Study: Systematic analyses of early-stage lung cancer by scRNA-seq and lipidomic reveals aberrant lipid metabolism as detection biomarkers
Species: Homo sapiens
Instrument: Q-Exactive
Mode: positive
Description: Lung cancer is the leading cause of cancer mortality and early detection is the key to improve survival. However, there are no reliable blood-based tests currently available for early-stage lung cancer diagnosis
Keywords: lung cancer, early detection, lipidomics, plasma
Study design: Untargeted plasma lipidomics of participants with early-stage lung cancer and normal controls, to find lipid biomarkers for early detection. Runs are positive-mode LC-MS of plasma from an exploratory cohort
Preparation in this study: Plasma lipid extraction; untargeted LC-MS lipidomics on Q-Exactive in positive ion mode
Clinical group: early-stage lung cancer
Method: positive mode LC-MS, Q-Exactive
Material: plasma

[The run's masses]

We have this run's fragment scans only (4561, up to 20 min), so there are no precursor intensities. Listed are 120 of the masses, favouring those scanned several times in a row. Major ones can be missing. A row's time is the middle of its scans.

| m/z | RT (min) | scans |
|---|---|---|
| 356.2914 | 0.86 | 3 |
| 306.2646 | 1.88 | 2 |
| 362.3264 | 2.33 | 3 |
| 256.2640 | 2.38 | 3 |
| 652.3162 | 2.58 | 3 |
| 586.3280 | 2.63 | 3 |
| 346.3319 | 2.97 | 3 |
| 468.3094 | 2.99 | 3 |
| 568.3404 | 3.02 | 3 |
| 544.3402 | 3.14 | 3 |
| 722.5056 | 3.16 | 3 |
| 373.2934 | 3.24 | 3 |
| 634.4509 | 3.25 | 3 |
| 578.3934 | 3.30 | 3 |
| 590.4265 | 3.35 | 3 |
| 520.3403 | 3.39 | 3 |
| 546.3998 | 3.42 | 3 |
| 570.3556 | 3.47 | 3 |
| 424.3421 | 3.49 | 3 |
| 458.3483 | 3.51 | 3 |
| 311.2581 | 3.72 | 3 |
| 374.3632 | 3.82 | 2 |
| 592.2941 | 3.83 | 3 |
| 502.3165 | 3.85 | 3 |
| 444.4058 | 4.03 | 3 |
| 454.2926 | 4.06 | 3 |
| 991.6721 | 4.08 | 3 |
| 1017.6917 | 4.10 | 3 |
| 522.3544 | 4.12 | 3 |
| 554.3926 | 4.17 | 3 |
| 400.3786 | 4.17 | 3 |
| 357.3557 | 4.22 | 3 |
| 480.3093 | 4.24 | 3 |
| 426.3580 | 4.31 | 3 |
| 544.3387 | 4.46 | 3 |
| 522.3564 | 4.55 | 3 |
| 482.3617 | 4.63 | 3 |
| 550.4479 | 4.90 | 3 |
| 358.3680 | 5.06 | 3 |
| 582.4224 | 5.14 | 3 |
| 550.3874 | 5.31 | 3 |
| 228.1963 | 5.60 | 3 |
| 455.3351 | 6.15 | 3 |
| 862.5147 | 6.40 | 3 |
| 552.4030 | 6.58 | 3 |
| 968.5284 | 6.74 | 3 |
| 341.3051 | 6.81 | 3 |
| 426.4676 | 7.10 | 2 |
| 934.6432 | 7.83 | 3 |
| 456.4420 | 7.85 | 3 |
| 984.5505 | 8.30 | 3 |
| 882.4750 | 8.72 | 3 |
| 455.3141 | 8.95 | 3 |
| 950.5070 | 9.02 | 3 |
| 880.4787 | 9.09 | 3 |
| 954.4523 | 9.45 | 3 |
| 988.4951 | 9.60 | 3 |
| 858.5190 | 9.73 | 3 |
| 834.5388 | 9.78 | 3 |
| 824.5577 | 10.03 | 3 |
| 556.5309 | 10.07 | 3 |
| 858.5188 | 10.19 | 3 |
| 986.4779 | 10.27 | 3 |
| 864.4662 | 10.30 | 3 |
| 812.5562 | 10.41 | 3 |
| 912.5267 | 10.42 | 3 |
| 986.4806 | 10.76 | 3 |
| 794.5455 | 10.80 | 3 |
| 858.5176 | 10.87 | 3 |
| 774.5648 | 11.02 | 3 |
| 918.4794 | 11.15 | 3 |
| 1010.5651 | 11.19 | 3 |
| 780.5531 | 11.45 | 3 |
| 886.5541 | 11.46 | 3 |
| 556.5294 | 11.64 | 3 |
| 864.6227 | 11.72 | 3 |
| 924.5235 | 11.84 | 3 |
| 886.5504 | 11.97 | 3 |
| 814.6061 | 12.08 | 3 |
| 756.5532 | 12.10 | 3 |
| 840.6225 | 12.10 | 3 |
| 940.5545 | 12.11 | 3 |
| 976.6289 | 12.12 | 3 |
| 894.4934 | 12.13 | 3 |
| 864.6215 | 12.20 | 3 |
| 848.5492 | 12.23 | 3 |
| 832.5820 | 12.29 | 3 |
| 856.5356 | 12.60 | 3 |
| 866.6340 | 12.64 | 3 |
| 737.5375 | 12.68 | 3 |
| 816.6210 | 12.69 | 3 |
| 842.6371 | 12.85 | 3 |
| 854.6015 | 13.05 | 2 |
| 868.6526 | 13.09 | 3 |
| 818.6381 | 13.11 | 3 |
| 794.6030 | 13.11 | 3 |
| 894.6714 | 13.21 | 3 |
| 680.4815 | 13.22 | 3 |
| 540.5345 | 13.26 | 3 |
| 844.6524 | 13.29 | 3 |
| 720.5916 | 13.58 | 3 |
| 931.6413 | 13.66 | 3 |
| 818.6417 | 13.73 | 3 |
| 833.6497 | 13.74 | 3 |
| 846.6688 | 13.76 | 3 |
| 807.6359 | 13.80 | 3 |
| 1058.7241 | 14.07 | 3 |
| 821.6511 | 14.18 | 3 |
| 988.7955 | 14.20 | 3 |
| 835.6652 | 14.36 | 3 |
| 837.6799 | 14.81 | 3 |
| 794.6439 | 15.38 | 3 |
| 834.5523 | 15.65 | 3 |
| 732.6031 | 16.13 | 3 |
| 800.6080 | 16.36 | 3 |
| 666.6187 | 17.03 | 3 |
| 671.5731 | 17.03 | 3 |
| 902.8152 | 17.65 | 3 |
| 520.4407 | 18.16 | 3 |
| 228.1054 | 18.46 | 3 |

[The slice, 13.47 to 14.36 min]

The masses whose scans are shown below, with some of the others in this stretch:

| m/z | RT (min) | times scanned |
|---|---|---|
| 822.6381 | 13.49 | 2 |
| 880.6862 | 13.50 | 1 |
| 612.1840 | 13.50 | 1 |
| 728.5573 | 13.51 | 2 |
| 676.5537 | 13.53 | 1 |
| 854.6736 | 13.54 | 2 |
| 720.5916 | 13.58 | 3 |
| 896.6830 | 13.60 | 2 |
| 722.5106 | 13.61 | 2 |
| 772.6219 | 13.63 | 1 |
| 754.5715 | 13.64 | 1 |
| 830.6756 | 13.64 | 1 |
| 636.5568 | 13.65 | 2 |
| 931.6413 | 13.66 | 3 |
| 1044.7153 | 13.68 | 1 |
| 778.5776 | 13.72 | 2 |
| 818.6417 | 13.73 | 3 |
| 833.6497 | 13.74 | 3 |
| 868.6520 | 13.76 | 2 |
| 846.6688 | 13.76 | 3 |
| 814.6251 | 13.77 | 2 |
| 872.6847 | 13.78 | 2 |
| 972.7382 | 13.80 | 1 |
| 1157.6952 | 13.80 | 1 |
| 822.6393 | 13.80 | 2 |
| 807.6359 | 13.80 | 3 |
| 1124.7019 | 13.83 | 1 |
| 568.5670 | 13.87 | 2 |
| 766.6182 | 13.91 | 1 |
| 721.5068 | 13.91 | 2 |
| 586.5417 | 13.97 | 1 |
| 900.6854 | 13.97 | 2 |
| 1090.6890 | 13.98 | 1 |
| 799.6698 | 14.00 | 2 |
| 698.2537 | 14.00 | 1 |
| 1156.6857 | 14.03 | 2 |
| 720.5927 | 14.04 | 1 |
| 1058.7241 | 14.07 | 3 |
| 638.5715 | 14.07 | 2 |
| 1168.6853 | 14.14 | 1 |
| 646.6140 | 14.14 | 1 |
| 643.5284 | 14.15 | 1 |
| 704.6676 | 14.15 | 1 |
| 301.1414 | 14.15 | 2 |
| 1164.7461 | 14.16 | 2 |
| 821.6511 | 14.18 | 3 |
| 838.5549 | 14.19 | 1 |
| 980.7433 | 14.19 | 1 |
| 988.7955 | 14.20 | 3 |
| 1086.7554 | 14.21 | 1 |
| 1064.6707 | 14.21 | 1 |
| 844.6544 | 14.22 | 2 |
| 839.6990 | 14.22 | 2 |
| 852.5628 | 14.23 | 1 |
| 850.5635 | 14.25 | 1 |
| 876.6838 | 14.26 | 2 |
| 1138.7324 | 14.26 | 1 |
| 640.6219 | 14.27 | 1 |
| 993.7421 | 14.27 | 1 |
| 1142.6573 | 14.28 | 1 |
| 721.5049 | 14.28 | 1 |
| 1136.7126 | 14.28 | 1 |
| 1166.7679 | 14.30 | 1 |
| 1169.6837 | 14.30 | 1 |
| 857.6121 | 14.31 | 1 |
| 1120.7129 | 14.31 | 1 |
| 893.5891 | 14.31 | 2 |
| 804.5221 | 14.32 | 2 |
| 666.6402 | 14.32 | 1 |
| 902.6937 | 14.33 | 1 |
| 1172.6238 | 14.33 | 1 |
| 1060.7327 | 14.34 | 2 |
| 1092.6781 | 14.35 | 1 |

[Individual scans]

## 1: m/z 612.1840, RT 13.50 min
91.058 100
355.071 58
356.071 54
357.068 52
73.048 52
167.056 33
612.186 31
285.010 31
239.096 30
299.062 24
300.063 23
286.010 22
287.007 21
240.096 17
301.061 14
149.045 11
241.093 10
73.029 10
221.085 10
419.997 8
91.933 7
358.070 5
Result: By mass alone: 73.029 C3H5O2+.

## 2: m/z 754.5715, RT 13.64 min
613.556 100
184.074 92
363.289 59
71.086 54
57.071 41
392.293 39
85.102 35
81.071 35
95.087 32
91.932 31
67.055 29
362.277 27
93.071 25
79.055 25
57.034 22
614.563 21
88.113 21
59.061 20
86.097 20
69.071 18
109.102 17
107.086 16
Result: Best ion formula, uncertain: C43H81NO7P+. Confidence 0.90. Likely class: Glycerophospholipids.
Assigned peaks:
- m/z 57.034 C3H5O+
- m/z 57.071 C4H9+
- m/z 67.055 C5H7+
- m/z 69.071 C5H9+
- m/z 71.086 C5H11+
- m/z 79.055 C6H7+
- m/z 81.071 C6H9+
- m/z 85.102 C6H13+
- m/z 86.097 C5H12N+
- m/z 88.113 C5H14N+
- m/z 93.071 C7H9+
- m/z 95.087 C7H11+
- m/z 107.086 C8H11+
- m/z 109.102 C8H13+
- m/z 184.074 C5H15NO4P+
- m/z 363.289 C23H39O3+
- m/z 392.293 C20H43NO4P+
- m/z 613.556 C41H73O3+
- m/z 614.563 C37H77NO3P+

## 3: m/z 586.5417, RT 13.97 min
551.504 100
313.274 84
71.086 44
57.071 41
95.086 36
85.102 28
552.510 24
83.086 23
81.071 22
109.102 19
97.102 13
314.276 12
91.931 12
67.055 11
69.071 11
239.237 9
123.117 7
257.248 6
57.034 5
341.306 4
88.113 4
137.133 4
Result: [M+NH4]+ of DG 16:0_16:0, C35H68O5 (rule-based lipid annotation).
Assigned peaks:
- m/z 57.034 C3H5O+
- m/z 57.071 C4H9+
- m/z 67.055 C5H7+
- m/z 69.071 C5H9+
- m/z 71.086 C5H11+
- m/z 81.071 C6H9+
- m/z 83.086 C6H11+
- m/z 85.102 C6H13+
- m/z 88.113 C5H14N+
- m/z 95.086 C7H11+
- m/z 97.102 C7H13+
- m/z 109.102 C8H13+
- m/z 123.117 C9H15+
- m/z 239.237 C16H31O+
- m/z 257.248 C16H33O2+
- m/z 313.274 C19H37O3+
- m/z 341.306 C21H41O3+
- m/z 551.504 C35H67O4+ (H2O + NH3 lost)

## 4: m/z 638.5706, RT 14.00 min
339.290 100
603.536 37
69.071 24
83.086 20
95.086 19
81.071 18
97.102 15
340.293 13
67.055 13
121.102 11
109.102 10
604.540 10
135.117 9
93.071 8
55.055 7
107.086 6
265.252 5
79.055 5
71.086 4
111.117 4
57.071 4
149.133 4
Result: Lipid: DG 18:1_18:1 (C39H72O5, [M+NH4]+). Chain lengths come from the fragments; sn-positions and double-bond positions are open.
Assigned peaks:
- m/z 55.055 C4H7+
- m/z 57.071 C4H9+
- m/z 67.055 C5H7+
- m/z 69.071 C5H9+
- m/z 71.086 C5H11+
- m/z 79.055 C6H7+
- m/z 81.071 C6H9+
- m/z 83.086 C6H11+
- m/z 93.071 C7H9+
- m/z 95.086 C7H11+
- m/z 97.102 C7H13+
- m/z 107.086 C8H11+
- m/z 109.102 C8H13+
- m/z 111.117 C8H15+
- m/z 121.102 C9H13+
- m/z 135.117 C10H15+
- m/z 265.252 C18H33O+
- m/z 339.290 C21H39O3+
- m/z 603.536 C39H71O4+ (H2O + NH3 lost)

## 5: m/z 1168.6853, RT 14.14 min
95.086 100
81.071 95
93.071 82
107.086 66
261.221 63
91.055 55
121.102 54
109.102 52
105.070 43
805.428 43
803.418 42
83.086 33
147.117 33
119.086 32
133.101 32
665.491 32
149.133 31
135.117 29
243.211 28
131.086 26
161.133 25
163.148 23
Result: By mass alone: 121.102 C9H13+, 119.086 C9H11+, 109.102 C8H13+, 107.086 C8H11+, 105.070 C8H9+, 95.086 C7H11+, 93.071 C7H9+, 91.055 C7H7+, 83.086 C6H11+, 81.071 C6H9+. Commonly read as 91.055 (benzyl or tropylium), though other structures fit. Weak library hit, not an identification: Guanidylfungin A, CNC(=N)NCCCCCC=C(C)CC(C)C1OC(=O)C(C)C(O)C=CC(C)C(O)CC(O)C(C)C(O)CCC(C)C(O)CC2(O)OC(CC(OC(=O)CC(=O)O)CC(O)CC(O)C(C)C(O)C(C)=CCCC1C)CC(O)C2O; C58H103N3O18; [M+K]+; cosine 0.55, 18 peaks.

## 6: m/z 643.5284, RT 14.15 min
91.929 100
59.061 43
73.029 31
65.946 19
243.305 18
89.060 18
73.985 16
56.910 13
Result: Elutes with scan 4, and the two masses fit one molecule, C39H72O5, as [M+NH4]+ there and [M+Na]+ here. The ion is then C39H72NaO5+.

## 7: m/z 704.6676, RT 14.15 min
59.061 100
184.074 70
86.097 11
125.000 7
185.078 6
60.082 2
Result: By mass alone: 86.097 C5H12N+, 59.061 C2H7N2+.

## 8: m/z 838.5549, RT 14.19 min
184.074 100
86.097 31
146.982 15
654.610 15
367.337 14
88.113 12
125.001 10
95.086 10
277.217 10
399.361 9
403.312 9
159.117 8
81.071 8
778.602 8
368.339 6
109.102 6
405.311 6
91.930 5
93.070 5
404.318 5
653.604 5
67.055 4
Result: A weak lead: PC 38:6;O2, C46H80NO10P, [M+H]+. Confidence 0.58.
Assigned peaks:
- m/z 67.055 C5H7+
- m/z 81.071 C6H9+
- m/z 86.097 C5H12N+
- m/z 88.113 C5H14N+
- m/z 93.070 C7H9+
- m/z 95.086 C7H11+
- m/z 109.102 C8H13+
- m/z 125.001 C2H6O4P+
- m/z 159.117 C12H15+
- m/z 184.074 C5H15NO4P+
- m/z 277.217 C18H29O2+
- m/z 367.337 C27H43+
- m/z 399.361 C28H47O+

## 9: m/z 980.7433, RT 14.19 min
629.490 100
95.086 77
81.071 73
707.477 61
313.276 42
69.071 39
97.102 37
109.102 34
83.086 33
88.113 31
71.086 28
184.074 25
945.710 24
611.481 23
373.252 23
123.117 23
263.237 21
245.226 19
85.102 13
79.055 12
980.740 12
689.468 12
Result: Precursor loses H2O + NH3 to 945.710. By mass alone: 123.117 C9H15+, 109.102 C8H13+, 97.102 C7H13+, 95.086 C7H11+, 88.113 C5H14N+, 85.102 C6H13+, 83.086 C6H11+, 81.071 C6H9+, 79.055 C6H7+, 71.086 C5H11+, 69.071 C5H9+.

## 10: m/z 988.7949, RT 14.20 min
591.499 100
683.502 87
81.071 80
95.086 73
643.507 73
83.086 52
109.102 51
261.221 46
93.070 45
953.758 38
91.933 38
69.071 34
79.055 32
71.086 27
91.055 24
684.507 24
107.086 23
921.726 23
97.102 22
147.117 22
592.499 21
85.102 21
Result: Precursor loses H2O + NH3 to 953.758. By mass alone: 109.102 C8H13+, 107.086 C8H11+, 97.102 C7H13+, 95.086 C7H11+, 93.070 C7H9+, 91.055 C7H7+, 85.102 C6H13+, 83.086 C6H11+, 81.071 C6H9+, 79.055 C6H7+, 71.086 C5H11+, 69.071 C5H9+. Commonly read as 91.055 (benzyl or tropylium), though other structures fit.

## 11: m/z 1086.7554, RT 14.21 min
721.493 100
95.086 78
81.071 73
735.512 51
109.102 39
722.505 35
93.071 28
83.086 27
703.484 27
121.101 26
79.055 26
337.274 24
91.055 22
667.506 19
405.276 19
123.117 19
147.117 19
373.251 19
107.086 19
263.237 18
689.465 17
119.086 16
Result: By mass alone: 123.117 C9H15+, 119.086 C9H11+, 109.102 C8H13+, 107.086 C8H11+, 95.086 C7H11+, 93.071 C7H9+, 91.055 C7H7+, 83.086 C6H11+, 81.071 C6H9+, 79.055 C6H7+. Commonly read as 91.055 (benzyl or tropylium), though other structures fit.

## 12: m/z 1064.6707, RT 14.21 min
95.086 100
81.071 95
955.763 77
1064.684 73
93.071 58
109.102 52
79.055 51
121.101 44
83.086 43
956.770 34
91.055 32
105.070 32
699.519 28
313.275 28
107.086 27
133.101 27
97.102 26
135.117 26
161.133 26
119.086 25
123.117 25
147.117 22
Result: By mass alone: 109.102 C8H13+, 107.086 C8H11+, 105.070 C8H9+, 97.102 C7H13+, 95.086 C7H11+, 93.071 C7H9+, 91.055 C7H7+, 83.086 C6H11+, 81.071 C6H9+, 79.055 C6H7+. Commonly read as 91.055 (benzyl or tropylium), though other structures fit.

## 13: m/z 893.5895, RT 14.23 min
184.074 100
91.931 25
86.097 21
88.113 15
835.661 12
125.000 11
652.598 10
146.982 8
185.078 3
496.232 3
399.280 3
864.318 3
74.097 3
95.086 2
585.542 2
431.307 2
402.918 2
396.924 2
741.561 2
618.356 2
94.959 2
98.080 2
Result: By mass alone: 88.113 C5H14N+, 86.097 C5H12N+.

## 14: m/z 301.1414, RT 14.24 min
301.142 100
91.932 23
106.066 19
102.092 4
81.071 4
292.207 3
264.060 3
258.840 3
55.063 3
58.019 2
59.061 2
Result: By mass alone: 106.066 C7H8N+, 81.071 C6H9+, 59.061 C2H7N2+.

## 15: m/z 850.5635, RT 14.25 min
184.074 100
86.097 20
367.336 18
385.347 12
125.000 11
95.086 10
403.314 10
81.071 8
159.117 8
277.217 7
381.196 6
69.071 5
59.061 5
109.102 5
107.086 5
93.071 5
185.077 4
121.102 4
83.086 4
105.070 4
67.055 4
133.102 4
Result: Best ion formula, uncertain: C45H82NNaO10P+. This ion alone may not settle the call. Confidence 0.73.
Assigned peaks:
- m/z 69.071 C5H9+
- m/z 81.071 C6H9+
- m/z 83.086 C6H11+
- m/z 86.097 C5H12N+
- m/z 93.071 C7H9+
- m/z 95.086 C7H11+
- m/z 107.086 C8H11+
- m/z 109.102 C8H13+
- m/z 121.102 C9H13+
- m/z 159.117 C12H15+

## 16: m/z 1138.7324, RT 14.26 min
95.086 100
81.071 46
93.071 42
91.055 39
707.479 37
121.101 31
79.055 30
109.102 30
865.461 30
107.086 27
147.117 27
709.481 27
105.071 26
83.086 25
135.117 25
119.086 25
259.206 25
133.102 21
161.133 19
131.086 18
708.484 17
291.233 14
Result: By mass alone: 161.133 C12H17+, 135.117 C10H15+, 131.086 C10H11+, 119.086 C9H11+, 109.102 C8H13+, 107.086 C8H11+, 105.071 C8H9+, 95.086 C7H11+, 93.071 C7H9+, 91.055 C7H7+, 83.086 C6H11+, 81.071 C6H9+, 79.055 C6H7+. Commonly read as 91.055 (benzyl or tropylium), though other structures fit.

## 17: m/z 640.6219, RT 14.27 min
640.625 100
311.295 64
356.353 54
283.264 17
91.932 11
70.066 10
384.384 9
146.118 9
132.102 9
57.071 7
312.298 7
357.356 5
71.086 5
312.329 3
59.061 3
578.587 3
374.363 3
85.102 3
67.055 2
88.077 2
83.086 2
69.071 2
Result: Best ion formula, uncertain: C40H82NO4+. Confidence 0.79.
Assigned peaks:
- m/z 57.071 C4H9+
- m/z 70.066 C4H8N+
- m/z 71.086 C5H11+
- m/z 132.102 C6H14NO2+
- m/z 146.118 C7H16NO2+
- m/z 283.264 C18H35O2+
- m/z 311.295 C20H39O2+
- m/z 312.329 C20H42NO+
- m/z 356.353 C22H46NO2+
- m/z 374.363 C22H48NO3+
- m/z 384.384 C24H50NO2+
- m/z 578.587 C38H76NO2+ (C2H6O2 lost)
- m/z 640.625 C40H82NO4+ (precursor)

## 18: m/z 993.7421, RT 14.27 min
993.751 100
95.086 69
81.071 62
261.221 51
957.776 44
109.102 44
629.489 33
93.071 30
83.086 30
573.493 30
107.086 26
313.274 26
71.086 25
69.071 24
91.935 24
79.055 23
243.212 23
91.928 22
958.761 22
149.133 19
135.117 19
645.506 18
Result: Precursor loses HCl to 957.776. By mass alone: 109.102 C8H13+, 107.086 C8H11+, 95.086 C7H11+, 93.071 C7H9+, 83.086 C6H11+, 81.071 C6H9+, 79.055 C6H7+, 71.086 C5H11+, 69.071 C5H9+.

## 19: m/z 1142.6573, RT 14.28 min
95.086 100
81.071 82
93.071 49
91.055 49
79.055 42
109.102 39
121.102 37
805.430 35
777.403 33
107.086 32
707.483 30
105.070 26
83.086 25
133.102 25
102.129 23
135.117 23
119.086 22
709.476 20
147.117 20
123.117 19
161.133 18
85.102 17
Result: By mass alone: 133.102 C10H13+, 123.117 C9H15+, 121.102 C9H13+, 119.086 C9H11+, 109.102 C8H13+, 107.086 C8H11+, 105.070 C8H9+, 102.129 C6H16N+, 95.086 C7H11+, 93.071 C7H9+, 91.055 C7H7+, 85.102 C6H13+, 83.086 C6H11+, 81.071 C6H9+, 79.055 C6H7+. Commonly read as 91.055 (benzyl or tropylium), though other structures fit.

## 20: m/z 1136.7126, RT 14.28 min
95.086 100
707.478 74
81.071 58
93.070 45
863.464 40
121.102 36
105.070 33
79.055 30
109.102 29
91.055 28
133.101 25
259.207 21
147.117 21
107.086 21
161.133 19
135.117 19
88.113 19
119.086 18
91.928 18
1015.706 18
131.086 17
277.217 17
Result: By mass alone: 131.086 C10H11+, 119.086 C9H11+, 109.102 C8H13+, 105.070 C8H9+, 95.086 C7H11+, 93.070 C7H9+, 91.055 C7H7+, 88.113 C5H14N+, 81.071 C6H9+, 79.055 C6H7+. Commonly read as 91.055 (benzyl or tropylium), though other structures fit.

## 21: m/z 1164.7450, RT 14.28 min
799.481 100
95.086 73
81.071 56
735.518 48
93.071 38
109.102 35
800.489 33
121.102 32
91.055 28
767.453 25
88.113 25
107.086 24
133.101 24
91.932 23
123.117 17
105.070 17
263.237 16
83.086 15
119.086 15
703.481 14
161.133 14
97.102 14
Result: By mass alone: 123.117 C9H15+, 121.102 C9H13+, 119.086 C9H11+, 109.102 C8H13+, 107.086 C8H11+, 105.070 C8H9+, 97.102 C7H13+, 95.086 C7H11+, 93.071 C7H9+, 91.055 C7H7+, 88.113 C5H14N+, 83.086 C6H11+, 81.071 C6H9+. Commonly read as 91.055 (benzyl or tropylium), though other structures fit.

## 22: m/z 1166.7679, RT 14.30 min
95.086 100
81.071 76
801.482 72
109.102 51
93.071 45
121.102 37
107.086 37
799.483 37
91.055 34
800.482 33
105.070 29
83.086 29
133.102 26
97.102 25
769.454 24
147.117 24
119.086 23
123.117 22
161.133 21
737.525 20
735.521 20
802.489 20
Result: By mass alone: 123.117 C9H15+, 109.102 C8H13+, 107.086 C8H11+, 105.070 C8H9+, 97.102 C7H13+, 95.086 C7H11+, 93.071 C7H9+, 91.055 C7H7+, 83.086 C6H11+, 81.071 C6H9+. Commonly read as 91.055 (benzyl or tropylium), though other structures fit.

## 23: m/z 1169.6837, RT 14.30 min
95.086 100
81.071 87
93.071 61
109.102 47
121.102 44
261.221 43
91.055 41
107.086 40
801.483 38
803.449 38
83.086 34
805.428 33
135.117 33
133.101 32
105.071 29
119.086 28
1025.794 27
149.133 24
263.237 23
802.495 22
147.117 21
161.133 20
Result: By mass alone: 161.133 C12H17+, 121.102 C9H13+, 119.086 C9H11+, 109.102 C8H13+, 107.086 C8H11+, 105.071 C8H9+, 95.086 C7H11+, 93.071 C7H9+, 91.055 C7H7+, 83.086 C6H11+, 81.071 C6H9+. Commonly read as 91.055 (benzyl or tropylium), though other structures fit.

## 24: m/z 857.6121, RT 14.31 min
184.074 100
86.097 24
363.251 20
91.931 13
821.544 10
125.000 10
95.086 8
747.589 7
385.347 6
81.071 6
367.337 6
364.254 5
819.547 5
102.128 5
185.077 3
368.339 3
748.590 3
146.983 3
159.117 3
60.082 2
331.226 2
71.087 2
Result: By mass alone: 95.086 C7H11+, 86.097 C5H12N+, 81.071 C6H9+.

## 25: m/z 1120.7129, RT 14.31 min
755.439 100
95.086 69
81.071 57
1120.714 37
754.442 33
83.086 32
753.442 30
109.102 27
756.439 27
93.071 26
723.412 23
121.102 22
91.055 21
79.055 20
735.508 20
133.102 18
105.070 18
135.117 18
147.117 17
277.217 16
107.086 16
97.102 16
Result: By mass alone: 121.102 C9H13+, 109.102 C8H13+, 107.086 C8H11+, 105.070 C8H9+, 97.102 C7H13+, 95.086 C7H11+, 93.071 C7H9+, 91.055 C7H7+, 83.086 C6H11+, 81.071 C6H9+, 79.055 C6H7+. Commonly read as 91.055 (benzyl or tropylium), though other structures fit.

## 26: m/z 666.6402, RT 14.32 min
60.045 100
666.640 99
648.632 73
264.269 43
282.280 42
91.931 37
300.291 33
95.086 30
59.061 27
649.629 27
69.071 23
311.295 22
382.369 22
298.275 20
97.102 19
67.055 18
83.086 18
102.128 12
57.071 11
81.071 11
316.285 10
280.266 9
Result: Ion C42H84NO4+, likely [M+H]+ of C42H83NO4; structure open. Confidence 0.92. Likely class: Sphingolipids.
Assigned peaks:
- m/z 57.071 C4H9+
- m/z 60.045 C2H6NO+
- m/z 67.055 C5H7+
- m/z 69.071 C5H9+
- m/z 81.071 C6H9+
- m/z 83.086 C6H11+
- m/z 95.086 C7H11+
- m/z 97.102 C7H13+
- m/z 102.128 C6H16N+
- m/z 264.269 C18H34N+
- m/z 280.266 C18H34NO+
- m/z 282.280 C18H36NO+
- m/z 298.275 C18H36NO2+
- m/z 300.291 C18H38NO2+
- m/z 311.295 C20H39O2+
- m/z 316.285 C18H38NO3+
- m/z 382.369 C24H48NO2+
- m/z 648.632 C42H82NO3+ (H2O lost)
- m/z 666.640 C42H84NO4+ (precursor)

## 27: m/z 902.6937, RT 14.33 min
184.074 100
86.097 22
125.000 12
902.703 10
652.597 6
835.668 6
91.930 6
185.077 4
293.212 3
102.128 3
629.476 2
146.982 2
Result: Ion C54H97NO7P+, likely [M+H]+ of C54H96NO7P; structure open. Confidence 0.86.
Assigned peaks:
- m/z 86.097 C5H12N+
- m/z 125.000 C2H6O4P+
- m/z 184.074 C5H15NO4P+
- m/z 835.668 C50H92O7P+ (C4H5N lost)
- m/z 902.703 C54H97NO7P+ (precursor)

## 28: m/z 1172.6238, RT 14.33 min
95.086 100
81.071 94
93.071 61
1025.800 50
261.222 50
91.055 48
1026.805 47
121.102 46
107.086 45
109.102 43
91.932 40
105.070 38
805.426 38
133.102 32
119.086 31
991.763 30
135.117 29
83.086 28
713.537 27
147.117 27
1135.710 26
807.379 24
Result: By mass alone: 121.102 C9H13+, 119.086 C9H11+, 109.102 C8H13+, 107.086 C8H11+, 105.070 C8H9+, 95.086 C7H11+, 93.071 C7H9+, 91.055 C7H7+, 83.086 C6H11+, 81.071 C6H9+. Commonly read as 91.055 (benzyl or tropylium), though other structures fit.

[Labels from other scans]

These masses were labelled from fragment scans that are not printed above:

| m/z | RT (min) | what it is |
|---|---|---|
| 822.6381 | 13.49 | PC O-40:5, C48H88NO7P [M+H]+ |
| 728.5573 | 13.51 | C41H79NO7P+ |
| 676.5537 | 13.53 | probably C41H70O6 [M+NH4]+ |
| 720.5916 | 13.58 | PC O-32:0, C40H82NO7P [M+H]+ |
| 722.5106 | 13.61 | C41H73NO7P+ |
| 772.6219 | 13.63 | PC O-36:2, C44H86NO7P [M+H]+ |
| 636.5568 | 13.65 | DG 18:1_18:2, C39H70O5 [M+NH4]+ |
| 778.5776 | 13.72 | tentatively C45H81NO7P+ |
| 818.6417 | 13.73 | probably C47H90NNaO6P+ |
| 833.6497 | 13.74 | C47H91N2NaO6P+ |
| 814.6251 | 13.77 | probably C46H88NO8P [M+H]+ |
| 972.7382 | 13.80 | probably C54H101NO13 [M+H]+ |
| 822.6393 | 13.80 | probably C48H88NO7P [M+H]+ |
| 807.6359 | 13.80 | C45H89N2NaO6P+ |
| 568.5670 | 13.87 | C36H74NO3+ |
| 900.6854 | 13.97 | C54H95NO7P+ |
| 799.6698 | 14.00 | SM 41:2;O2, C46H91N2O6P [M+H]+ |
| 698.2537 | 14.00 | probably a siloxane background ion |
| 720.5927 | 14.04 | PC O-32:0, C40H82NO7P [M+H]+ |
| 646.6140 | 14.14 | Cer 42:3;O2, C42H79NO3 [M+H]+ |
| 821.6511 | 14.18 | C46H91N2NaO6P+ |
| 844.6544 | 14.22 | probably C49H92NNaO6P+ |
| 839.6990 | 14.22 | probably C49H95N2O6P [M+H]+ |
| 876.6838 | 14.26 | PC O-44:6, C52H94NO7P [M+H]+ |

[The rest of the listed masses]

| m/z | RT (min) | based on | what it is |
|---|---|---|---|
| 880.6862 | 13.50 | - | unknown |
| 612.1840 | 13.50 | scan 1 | unknown |
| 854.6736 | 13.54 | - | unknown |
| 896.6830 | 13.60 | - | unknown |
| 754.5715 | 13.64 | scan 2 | tentatively C43H81NO7P+ |
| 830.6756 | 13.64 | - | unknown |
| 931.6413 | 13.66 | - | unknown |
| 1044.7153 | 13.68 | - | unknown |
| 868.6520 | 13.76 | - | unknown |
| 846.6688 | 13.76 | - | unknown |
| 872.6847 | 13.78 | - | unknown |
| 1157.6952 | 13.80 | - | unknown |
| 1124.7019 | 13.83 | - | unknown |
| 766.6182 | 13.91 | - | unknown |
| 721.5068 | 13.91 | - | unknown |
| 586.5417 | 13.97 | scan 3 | DG 16:0_16:0, C35H68O5 [M+NH4]+ |
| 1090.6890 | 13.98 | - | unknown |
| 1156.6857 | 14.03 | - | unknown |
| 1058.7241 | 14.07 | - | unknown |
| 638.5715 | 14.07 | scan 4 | DG 18:1_18:1, C39H72O5 [M+NH4]+ |
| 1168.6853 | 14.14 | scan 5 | unknown |
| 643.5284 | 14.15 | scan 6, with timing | probably [M+Na]+ of the molecule that gives 638.5715 (DG 18:1_18:1) |
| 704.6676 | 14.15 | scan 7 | unknown |
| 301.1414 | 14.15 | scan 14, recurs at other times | unknown (perhaps background, or a peak's tail) |
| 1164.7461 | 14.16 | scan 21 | unknown |
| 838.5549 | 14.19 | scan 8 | tentatively PC 38:6;O2, C46H80NO10P [M+H]+ |
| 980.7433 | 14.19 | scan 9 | unknown |
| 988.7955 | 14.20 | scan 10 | unknown |
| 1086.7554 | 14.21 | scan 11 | unknown |
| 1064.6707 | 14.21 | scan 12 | unknown |
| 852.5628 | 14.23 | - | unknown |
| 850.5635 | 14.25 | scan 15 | tentatively C45H82NNaO10P+ |
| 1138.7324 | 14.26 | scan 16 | unknown |
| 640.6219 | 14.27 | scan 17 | tentatively C40H82NO4+ |
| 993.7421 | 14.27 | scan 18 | unknown |
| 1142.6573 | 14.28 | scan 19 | unknown |
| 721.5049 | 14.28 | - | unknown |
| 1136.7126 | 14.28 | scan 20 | unknown |
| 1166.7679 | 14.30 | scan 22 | unknown |
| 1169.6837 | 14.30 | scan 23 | unknown |
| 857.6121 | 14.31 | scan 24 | unknown |
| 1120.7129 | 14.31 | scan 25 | unknown |
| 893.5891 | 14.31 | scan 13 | unknown |
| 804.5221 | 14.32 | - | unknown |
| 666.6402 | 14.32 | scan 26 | probably C42H83NO4 [M+H]+ |
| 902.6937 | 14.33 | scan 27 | probably C54H96NO7P [M+H]+ |
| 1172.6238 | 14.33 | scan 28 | unknown |
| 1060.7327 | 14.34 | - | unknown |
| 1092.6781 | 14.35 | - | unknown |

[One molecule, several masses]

- At 14.07 min, 2 masses probably come from one molecule, DG 18:1_18:1 (C39H72O5): 638.5715 [M+NH4]+ and 643.5284 [M+Na]+.